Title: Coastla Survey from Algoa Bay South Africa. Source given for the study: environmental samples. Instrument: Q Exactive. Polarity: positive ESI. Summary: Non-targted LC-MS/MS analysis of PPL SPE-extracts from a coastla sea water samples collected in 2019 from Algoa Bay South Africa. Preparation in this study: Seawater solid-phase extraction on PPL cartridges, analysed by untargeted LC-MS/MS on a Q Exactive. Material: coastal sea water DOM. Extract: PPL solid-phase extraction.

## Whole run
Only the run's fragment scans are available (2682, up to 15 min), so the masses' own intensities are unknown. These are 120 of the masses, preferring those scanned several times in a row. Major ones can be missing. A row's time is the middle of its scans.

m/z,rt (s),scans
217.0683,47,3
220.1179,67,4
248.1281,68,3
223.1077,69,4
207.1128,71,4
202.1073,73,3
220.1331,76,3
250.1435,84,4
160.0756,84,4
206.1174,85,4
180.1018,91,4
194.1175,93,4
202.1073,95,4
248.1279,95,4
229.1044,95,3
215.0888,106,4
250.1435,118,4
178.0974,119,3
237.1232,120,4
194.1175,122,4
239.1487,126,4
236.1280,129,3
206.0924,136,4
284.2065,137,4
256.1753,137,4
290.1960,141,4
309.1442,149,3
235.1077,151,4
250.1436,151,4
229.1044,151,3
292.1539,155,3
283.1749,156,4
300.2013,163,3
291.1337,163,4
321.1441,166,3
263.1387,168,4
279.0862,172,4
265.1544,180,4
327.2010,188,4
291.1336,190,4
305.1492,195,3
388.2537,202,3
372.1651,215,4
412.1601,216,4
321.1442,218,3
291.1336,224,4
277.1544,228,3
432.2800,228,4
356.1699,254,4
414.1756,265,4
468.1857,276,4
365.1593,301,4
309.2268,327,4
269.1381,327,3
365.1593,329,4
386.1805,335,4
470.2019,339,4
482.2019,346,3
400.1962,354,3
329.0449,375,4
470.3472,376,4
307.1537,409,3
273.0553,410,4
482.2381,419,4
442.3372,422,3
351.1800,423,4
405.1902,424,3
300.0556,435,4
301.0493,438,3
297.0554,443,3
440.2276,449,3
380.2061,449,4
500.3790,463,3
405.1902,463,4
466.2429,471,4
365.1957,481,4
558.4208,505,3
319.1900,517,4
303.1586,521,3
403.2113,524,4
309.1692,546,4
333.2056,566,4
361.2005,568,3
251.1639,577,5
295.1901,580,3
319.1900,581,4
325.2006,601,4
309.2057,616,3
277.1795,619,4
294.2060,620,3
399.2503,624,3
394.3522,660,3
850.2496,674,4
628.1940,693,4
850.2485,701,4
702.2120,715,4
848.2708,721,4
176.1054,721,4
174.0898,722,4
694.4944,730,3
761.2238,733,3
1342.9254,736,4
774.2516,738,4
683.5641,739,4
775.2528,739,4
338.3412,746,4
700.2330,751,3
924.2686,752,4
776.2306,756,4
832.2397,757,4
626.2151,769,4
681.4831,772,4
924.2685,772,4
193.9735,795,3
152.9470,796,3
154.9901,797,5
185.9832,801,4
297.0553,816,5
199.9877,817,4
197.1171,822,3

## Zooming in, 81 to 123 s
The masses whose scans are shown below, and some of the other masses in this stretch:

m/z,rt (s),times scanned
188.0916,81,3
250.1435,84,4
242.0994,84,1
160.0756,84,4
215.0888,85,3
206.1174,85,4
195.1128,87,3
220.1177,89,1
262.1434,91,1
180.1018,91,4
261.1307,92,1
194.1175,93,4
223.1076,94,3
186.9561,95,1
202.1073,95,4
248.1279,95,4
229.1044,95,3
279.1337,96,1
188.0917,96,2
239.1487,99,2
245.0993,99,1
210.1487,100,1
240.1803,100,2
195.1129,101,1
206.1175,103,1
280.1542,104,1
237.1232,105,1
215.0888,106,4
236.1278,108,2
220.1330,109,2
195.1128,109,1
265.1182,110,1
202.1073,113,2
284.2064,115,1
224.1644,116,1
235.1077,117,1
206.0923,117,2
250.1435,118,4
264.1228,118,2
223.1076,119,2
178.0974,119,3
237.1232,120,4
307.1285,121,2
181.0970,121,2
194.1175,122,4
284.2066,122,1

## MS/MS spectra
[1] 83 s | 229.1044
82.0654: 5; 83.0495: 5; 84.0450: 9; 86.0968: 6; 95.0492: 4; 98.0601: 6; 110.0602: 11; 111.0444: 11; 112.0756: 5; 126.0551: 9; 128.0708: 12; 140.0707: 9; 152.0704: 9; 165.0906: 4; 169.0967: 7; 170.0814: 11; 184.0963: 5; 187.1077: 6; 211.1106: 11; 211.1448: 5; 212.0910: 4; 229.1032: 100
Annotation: Low-mass fragments fit 170.0814 C8H12NO3+, 152.0704 C8H10NO2+, 112.0756 C6H10NO+, 110.0602 C6H8NO+, 98.0601 C5H8NO+, 86.0968 C5H12N+, 82.0654 C5H8N+. Possible markers: 86.0968 (leucine or isoleucine immonium). No formula scored well. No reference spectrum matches.

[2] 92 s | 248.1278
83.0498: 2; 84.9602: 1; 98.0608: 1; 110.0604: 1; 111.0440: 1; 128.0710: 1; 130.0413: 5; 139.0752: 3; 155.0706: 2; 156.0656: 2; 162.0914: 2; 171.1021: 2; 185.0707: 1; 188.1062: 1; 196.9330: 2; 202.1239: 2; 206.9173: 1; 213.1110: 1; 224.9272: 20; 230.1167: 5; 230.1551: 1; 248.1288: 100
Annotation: Tentative composition C14H18NO3+.

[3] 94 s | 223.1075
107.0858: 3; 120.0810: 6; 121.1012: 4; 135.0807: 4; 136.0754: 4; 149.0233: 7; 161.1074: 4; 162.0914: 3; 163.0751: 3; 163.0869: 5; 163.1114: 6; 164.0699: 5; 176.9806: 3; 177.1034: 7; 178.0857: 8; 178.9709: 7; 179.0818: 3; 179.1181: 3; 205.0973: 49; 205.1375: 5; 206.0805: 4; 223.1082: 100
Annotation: Composition C11H15N2O3+; not identified further. (p = 1.00).
Peaks: 223.1082: C11H15N2O3+ (precursor) | 206.0805: C11H12NO3+ (loss of NH3) | 205.0973: C11H13N2O2+ (loss of H2O) | 179.1181: C10H15N2O+ (loss of CO2) | 179.0818: C9H11N2O2+ (loss of C2H4O) | 178.0857: C10H12NO2+ (loss of CH3NO) | 177.1034: C10H13N2O+ (loss of CH2O2) | 164.0699: C9H10NO2+ (loss of C2H5NO) | 163.0869: C9H11N2O+ (loss of C2H4O2) | 163.0751: C10H11O2+ (loss of CH4N2O) | 162.0914: C10H12NO+ (loss of CH3NO2) | 149.0233: C8H5O3+ (loss of C3H10N2) | 136.0754: C8H10NO+ (loss of C3H5NO2) | 120.0810: C8H10N+ | 107.0858: C8H11+

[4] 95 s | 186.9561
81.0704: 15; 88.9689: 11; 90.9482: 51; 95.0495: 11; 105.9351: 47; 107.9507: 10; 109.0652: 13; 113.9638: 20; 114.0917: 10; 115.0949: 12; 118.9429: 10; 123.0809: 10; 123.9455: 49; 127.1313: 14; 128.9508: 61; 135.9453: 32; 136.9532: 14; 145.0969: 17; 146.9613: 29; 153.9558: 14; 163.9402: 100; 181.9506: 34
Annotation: Reads as inorganic or metal-containing ion. (p = 0.80)

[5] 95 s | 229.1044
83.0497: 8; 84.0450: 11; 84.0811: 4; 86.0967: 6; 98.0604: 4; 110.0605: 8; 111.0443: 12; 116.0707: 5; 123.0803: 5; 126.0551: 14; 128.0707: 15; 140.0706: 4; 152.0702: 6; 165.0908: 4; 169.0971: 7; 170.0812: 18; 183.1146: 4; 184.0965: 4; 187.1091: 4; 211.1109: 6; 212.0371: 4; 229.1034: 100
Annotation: Low-mass fragments fit 170.0812 C8H12NO3+, 169.0971 C8H13N2O2+, 98.0604 C5H8NO+, 86.0967 C5H12N+, 84.0811 C5H10N+. Possible markers: 86.0967 (leucine or isoleucine immonium), 84.0811 (lysine or pipecolate immonium). No formula scored well. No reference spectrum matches.

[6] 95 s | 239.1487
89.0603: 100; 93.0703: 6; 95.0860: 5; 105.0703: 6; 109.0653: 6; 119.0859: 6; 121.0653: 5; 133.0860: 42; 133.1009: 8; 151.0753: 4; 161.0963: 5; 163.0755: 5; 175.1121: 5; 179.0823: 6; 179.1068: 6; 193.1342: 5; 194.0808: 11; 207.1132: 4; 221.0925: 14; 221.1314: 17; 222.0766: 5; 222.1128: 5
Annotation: Candidate ion formulas, none certain: C10H23O6+ 0.78. The first would be C10H22O6 as [M+H]+. Under C10H23O6+: assigned product ions: 151.0753 C9H11O2+, 121.0653 C8H9O+, 119.0859 C9H11+, 109.0653 C7H9O+, 105.0703 C8H9+, 95.0860 C7H11+, 93.0703 C7H9+, 89.0603 C4H9O2+. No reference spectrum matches.

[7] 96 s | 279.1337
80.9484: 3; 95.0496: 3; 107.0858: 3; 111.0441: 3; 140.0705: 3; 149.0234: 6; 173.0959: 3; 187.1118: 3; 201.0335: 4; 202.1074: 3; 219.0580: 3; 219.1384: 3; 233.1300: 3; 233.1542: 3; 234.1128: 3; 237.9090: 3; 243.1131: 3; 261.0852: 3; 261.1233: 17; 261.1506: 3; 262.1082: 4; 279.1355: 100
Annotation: Tentative composition C14H19N2O4+. (p = 0.57).
Peaks: 279.1355: C14H19N2O4+ (precursor) | 262.1082: C14H16NO4+ (loss of NH3) | 261.1233: C14H17N2O3+ (loss of H2O) | 243.1131: C14H15N2O2+ (loss of 2 H2O) | 234.1128: C13H16NO3+ (loss of CH3NO) | 202.1074: C9H16NO4+ (loss of C5H3N) | 187.1118: C13H15O+ (loss of CH4N2O3) | 149.0234: C8H5O3+ | 140.0705: C7H10NO2+ | 111.0441: C6H7O2+ | 107.0858: C8H11+ | 95.0496: C6H7O+

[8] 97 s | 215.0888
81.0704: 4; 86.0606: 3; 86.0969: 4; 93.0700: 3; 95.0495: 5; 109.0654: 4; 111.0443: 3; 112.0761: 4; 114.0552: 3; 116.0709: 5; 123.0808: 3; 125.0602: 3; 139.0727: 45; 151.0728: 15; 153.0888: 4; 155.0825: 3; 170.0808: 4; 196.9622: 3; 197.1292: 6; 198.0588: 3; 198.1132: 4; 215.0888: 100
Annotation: C8H16NaO5+; most likely C8H16O5 as [M+Na]+. No structure assigned. (p = 0.87).
Peaks: 215.0888: C8H16NaO5+ (precursor) | 153.0888: C7H14NaO2+ (loss of CH2O3) | 151.0728: C7H12NaO2+ (loss of CH2O2 + H2O) | 139.0727: C6H12NaO2+ (loss of C2H4O3) | 125.0602: C7H9O2+ | 111.0443: C6H7O2+ | 109.0654: C7H9O+ | 95.0495: C6H7O+ | 93.0700: C7H9+ | 81.0704: C6H9+

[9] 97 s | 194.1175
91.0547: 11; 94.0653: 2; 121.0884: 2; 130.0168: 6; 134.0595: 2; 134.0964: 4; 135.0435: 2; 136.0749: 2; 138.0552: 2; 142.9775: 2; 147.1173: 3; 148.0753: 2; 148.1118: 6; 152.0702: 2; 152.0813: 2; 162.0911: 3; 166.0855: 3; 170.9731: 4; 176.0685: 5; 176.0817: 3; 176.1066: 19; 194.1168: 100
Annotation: C11H16NO2+; most likely C11H15NO2 as [M+H]+. No structure assigned. (p = 0.81).
Peaks: 194.1168: C11H16NO2+ (precursor) | 176.1066: C11H14NO+ (loss of H2O) | 166.0855: C9H12NO2+ (loss of C2H4) | 162.0911: C10H12NO+ (loss of CH4O) | 152.0702: C8H10NO2+ (loss of C3H6) | 148.1118: C10H14N+ (loss of CH2O2) | 148.0753: C9H10NO+ (loss of C2H6O) | 138.0552: C7H8NO2+ (loss of C4H8) | 136.0749: C8H10NO+ (loss of C3H6O) | 135.0435: C8H7O2+ (loss of C3H9N) | 134.0964: C9H12N+ (loss of C2H4O2) | 134.0595: C8H8NO+ (loss of C3H8O) | 94.0653: C6H8N+ | 91.0547: C7H7+

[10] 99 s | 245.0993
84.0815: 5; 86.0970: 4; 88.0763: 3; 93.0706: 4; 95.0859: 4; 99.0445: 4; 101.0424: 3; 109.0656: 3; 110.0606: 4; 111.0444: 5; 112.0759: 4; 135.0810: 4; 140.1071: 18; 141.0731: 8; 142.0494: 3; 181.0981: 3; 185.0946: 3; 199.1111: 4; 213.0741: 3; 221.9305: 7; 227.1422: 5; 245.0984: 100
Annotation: Precursor loses CH4O to 213.0741. Low-mass fragments fit 140.1071 C8H14NO+, 112.0759 C6H10NO+, 95.0859 C7H11+. No formula scored well. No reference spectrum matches.

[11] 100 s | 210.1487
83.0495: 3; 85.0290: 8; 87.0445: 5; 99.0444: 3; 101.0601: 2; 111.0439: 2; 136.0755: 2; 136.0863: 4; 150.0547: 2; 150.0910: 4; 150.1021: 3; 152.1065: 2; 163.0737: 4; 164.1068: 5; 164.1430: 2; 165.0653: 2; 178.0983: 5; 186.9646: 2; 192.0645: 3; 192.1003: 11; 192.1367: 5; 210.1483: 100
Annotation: Composition C12H20NO2+; not identified further. (p = 0.96).
Peaks: 210.1483: C12H20NO2+ (precursor) | 178.0983: C11H14O2+• | 164.1430: C11H18N+ (loss of CH2O2) | 164.1068: C10H14NO+ (loss of C2H6O) | 152.1065: C9H14NO+ (loss of C3H6O) | 150.0910: C9H12NO+ (loss of C3H8O) | 136.0755: C8H10NO+ (loss of C4H10O) | 111.0439: C6H7O2+ (loss of C6H13N) | 101.0601: C5H9O2+ | 99.0444: C5H7O2+ | 87.0445: C4H7O2+ | 85.0290: C4H5O2+ | 83.0495: C5H7O+

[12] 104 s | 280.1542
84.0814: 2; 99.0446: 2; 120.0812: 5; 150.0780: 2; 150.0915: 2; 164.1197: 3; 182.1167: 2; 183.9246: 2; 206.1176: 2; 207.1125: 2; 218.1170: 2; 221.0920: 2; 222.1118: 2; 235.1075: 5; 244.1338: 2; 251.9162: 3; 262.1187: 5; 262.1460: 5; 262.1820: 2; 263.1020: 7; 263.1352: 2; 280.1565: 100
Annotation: Precursor loses 2 H2O to 244.1338. Low-mass fragments fit 150.0915 C9H12NO+, 150.0780 C6H8N5+, 120.0812 C8H10N+, 99.0446 C5H7O2+. Possible markers: 120.0812 (phenylalanine immonium). No formula scored well. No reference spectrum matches.

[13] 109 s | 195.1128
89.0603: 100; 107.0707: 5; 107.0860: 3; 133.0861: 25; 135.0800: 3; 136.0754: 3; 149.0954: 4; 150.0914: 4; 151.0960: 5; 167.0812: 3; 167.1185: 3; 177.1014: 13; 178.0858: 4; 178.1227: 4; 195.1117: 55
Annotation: Composition C10H15N2O2+; not identified further. (p = 0.99).
Peaks: 195.1117: C10H15N2O2+ (precursor) | 178.0858: C10H12NO2+ (loss of NH3) | 177.1014: C10H13N2O+ (loss of H2O) | 150.0914: C9H12NO+ (loss of CH3NO)

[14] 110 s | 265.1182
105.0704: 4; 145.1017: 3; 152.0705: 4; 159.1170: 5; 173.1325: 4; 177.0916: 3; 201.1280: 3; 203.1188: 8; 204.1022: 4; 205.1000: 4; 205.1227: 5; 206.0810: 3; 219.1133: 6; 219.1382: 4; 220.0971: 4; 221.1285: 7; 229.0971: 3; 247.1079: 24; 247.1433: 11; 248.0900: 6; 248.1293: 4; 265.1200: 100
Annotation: Composition C13H17N2O4+; not identified further. (p = 0.99).
Peaks: 265.1200: C13H17N2O4+ (precursor) | 247.1079: C13H15N2O3+ (loss of H2O) | 229.0971: C13H13N2O2+ (loss of 2 H2O) | 221.1285: C12H17N2O2+ (loss of CO2) | 220.0971: C12H14NO3+ (loss of CH3NO) | 219.1133: C12H15N2O2+ (loss of CH2O2) | 206.0810: C11H12NO3+ (loss of C2H5NO) | 204.1022: C12H14NO2+ (loss of CH3NO2) | 203.1188: C12H15N2O+ (loss of CH2O3) | 177.0916: C11H13O2+ (loss of C2H4N2O2) | 159.1170: C12H15+ | 152.0705: C8H10NO2+ | 105.0704: C8H9+

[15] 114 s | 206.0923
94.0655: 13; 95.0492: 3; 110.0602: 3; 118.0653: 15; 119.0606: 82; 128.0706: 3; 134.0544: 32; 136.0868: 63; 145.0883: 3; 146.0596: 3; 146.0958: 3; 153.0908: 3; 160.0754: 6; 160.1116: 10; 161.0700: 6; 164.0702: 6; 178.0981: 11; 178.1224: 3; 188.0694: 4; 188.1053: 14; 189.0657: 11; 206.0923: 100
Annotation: Composition C10H12N3O2+; not identified further. (p = 0.99).
Peaks: 206.0923: C10H12N3O2+ (precursor) | 189.0657: C10H9N2O2+ (loss of NH3) | 178.0981: C9H12N3O+ (loss of CO) | 164.0702: C9H10NO2+ (loss of CH2N2) | 136.0868: C7H10N3+ (loss of C3H2O2) | 119.0606: C7H7N2+ (loss of C3H5NO2) | 118.0653: C8H8N+ (loss of C2H4N2O2) | 110.0602: C6H8NO+ (loss of C4H4N2O) | 94.0655: C6H8N+

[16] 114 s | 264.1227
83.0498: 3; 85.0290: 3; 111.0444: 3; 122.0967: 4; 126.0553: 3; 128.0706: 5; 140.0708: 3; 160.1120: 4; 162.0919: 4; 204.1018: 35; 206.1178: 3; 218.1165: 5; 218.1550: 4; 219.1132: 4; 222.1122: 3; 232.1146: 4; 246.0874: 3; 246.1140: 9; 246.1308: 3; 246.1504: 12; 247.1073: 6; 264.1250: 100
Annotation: Precursor loses C2H4O2 to 204.1018. Low-mass fragments fit 160.1120 C11H14N+, 140.0708 C7H10NO2+, 128.0706 C6H10NO2+, 126.0553 C6H8NO2+, 122.0967 C8H12N+, 111.0444 C6H7O2+. No formula scored well. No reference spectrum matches.

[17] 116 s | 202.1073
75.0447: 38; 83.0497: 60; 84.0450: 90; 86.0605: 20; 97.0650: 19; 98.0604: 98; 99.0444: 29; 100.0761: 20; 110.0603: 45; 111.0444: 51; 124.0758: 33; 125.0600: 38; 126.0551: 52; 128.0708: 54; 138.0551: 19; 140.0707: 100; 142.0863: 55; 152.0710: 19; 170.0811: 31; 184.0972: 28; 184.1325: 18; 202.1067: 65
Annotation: Composition C9H16NO4+; not identified further. (p = 1.00).
Peaks: 202.1067: C9H16NO4+ (precursor) | 184.0972: C9H14NO3+ (loss of H2O) | 170.0811: C8H12NO3+ (loss of CH4O) | 152.0710: C8H10NO2+ | 142.0863: C7H12NO2+ (loss of C2H4O2) | 140.0707: C7H10NO2+ (loss of C2H6O2) | 138.0551: C7H8NO2+ | 128.0708: C6H10NO2+ (loss of C3H6O2) | 126.0551: C6H8NO2+ (loss of C3H8O2) | 125.0600: C7H9O2+ (loss of C2H7NO2) | 124.0758: C7H10NO+ (loss of C2H6O3) | 111.0444: C6H7O2+ (loss of C3H9NO2) | 110.0603: C6H8NO+ (loss of C3H8O3) | 100.0761: C5H10NO+ | 99.0444: C5H7O2+ | 98.0604: C5H8NO+ | 97.0650: C6H9O+ | 86.0605: C4H8NO+ | 84.0450: C4H6NO+ | 83.0497: C5H7O+ | 75.0447: C3H7O2+

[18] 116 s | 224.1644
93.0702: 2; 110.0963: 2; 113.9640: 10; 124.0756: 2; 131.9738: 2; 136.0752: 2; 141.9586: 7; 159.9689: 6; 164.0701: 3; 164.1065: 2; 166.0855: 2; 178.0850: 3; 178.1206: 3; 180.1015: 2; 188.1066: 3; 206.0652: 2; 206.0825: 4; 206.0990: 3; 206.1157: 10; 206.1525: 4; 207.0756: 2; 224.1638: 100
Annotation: Tentative composition C13H22NO2+. This spectrum alone may not be enough to confirm it.

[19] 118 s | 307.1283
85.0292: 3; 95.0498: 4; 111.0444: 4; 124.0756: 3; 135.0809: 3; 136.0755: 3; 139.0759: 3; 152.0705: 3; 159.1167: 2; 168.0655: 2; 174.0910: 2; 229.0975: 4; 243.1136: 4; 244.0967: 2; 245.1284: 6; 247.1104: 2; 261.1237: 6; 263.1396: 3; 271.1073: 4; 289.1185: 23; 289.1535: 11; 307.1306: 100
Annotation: Composition C15H19N2O5+; not identified further. A better scan would help confirm this. (p = 0.94).
Peaks: 307.1306: C15H19N2O5+ (precursor) | 289.1185: C15H17N2O4+ (loss of H2O) | 271.1073: C15H15N2O3+ (loss of 2 H2O) | 263.1396: C14H19N2O3+ (loss of CO2) | 261.1237: C14H17N2O3+ (loss of CH2O2) | 245.1284: C14H17N2O2+ (loss of CH2O3) | 244.0967: C14H14NO3+ (loss of CH5NO2) | 243.1136: C14H15N2O2+ (loss of CH2O2 + H2O) | 229.0975: C13H13N2O2+ (loss of C2H6O3) | 174.0910: C11H12NO+ | 168.0655: C8H10NO3+ | 159.1167: C12H15+ | 152.0705: C8H10NO2+ | 139.0759: C8H11O2+ | 136.0755: C8H10NO+ | 124.0756: C7H10NO+ | 111.0444: C6H7O2+ | 95.0498: C6H7O+ | 85.0292: C4H5O2+

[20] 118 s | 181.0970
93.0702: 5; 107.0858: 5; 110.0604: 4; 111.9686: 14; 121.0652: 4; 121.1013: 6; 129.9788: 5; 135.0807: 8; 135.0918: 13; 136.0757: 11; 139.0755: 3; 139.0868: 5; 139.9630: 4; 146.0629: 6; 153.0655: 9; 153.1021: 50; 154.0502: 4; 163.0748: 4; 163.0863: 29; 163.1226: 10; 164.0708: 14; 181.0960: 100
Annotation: Composition C9H13N2O2+; not identified further. (p = 1.00).
Peaks: 181.0960: C9H13N2O2+ (precursor) | 164.0708: C9H10NO2+ (loss of NH3) | 163.0863: C9H11N2O+ (loss of H2O) | 153.1021: C8H13N2O+ (loss of CO) | 153.0655: C7H9N2O2+ (loss of C2H4) | 139.0868: C7H11N2O+ (loss of C2H2O) | 139.0755: C8H11O2+ (loss of CH2N2) | 136.0757: C8H10NO+ (loss of CH3NO) | 121.0652: C8H9O+ (loss of CH4N2O) | 110.0604: C6H8NO+ (loss of C3H5NO) | 107.0858: C8H11+ (loss of CH2N2O2) | 93.0702: C7H9+ (loss of C2H4N2O2)

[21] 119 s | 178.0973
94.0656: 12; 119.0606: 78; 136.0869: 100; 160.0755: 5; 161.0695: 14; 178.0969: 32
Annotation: C9H12N3O+; most likely C9H11N3O as [M+H]+. No structure assigned. (p = 0.93).
Peaks: 178.0969: C9H12N3O+ (precursor) | 136.0869: C7H10N3+ (loss of C2H2O) | 119.0606: C7H7N2+ (loss of C2H5NO) | 94.0656: C6H8N+ (loss of C3H4N2O)

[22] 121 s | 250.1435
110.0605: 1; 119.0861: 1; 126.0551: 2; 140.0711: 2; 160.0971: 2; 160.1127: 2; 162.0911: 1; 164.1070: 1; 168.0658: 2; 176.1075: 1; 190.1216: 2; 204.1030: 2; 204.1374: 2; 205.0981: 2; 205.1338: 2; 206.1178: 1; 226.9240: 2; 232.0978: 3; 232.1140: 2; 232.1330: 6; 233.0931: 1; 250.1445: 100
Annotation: Composition C14H20NO3+; not identified further. (p = 0.98).
Peaks: 250.1445: C14H20NO3+ (precursor) | 232.1330: C14H18NO2+ (loss of H2O) | 206.1178: C12H16NO2+ (loss of C2H4O) | 204.1030: C12H14NO2+ (loss of C2H6O) | 176.1075: C11H14NO+ (loss of C3H6O2) | 168.0658: C8H10NO3+ (loss of C6H10) | 164.1070: C10H14NO+ (loss of C4H6O2) | 162.0911: C10H12NO+ (loss of C4H8O2) | 160.1127: C11H14N+ (loss of C3H6O3) | 160.0971: C7H14NO3+ (loss of C7H6) | 140.0711: C7H10NO2+ | 126.0551: C6H8NO2+ | 119.0861: C9H11+ | 110.0605: C6H8NO+

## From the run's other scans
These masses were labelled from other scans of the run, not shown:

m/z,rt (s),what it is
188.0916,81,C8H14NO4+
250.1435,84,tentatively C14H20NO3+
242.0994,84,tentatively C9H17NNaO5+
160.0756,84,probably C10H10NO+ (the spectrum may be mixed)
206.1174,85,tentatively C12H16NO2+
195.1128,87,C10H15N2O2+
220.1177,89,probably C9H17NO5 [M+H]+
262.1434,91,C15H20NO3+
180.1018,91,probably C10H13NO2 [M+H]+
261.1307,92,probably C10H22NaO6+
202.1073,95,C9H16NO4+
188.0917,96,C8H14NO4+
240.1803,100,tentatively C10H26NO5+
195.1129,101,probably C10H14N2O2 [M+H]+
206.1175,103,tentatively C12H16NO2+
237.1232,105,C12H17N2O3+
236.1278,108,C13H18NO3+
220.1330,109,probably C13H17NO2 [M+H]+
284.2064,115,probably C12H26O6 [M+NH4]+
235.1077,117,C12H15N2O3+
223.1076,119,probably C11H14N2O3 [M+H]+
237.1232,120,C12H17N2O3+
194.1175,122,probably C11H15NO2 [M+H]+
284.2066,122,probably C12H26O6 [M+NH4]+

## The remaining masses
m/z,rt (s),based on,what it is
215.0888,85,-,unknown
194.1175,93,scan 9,probably C11H15NO2 [M+H]+
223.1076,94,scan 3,C11H15N2O3+
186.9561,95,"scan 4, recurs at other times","probably an inorganic or metal-containing ion (perhaps background, or a peak's tail)"
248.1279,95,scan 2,tentatively C14H18NO3+
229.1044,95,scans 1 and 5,unknown
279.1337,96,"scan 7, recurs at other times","tentatively C14H19N2O4+ (perhaps background, or a peak's tail)"
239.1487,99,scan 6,unknown
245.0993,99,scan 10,unknown
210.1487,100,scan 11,C12H20NO2+
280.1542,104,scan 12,unknown
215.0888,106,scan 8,probably C8H16O5 [M+Na]+
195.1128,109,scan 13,C10H15N2O2+
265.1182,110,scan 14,C13H17N2O4+
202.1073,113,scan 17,C9H16NO4+
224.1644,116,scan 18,tentatively C13H22NO2+
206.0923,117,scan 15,C10H12N3O2+
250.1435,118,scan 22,C14H20NO3+
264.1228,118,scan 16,unknown
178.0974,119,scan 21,probably C9H11N3O [M+H]+
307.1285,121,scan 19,probably C15H19N2O5+
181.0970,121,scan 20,C9H13N2O2+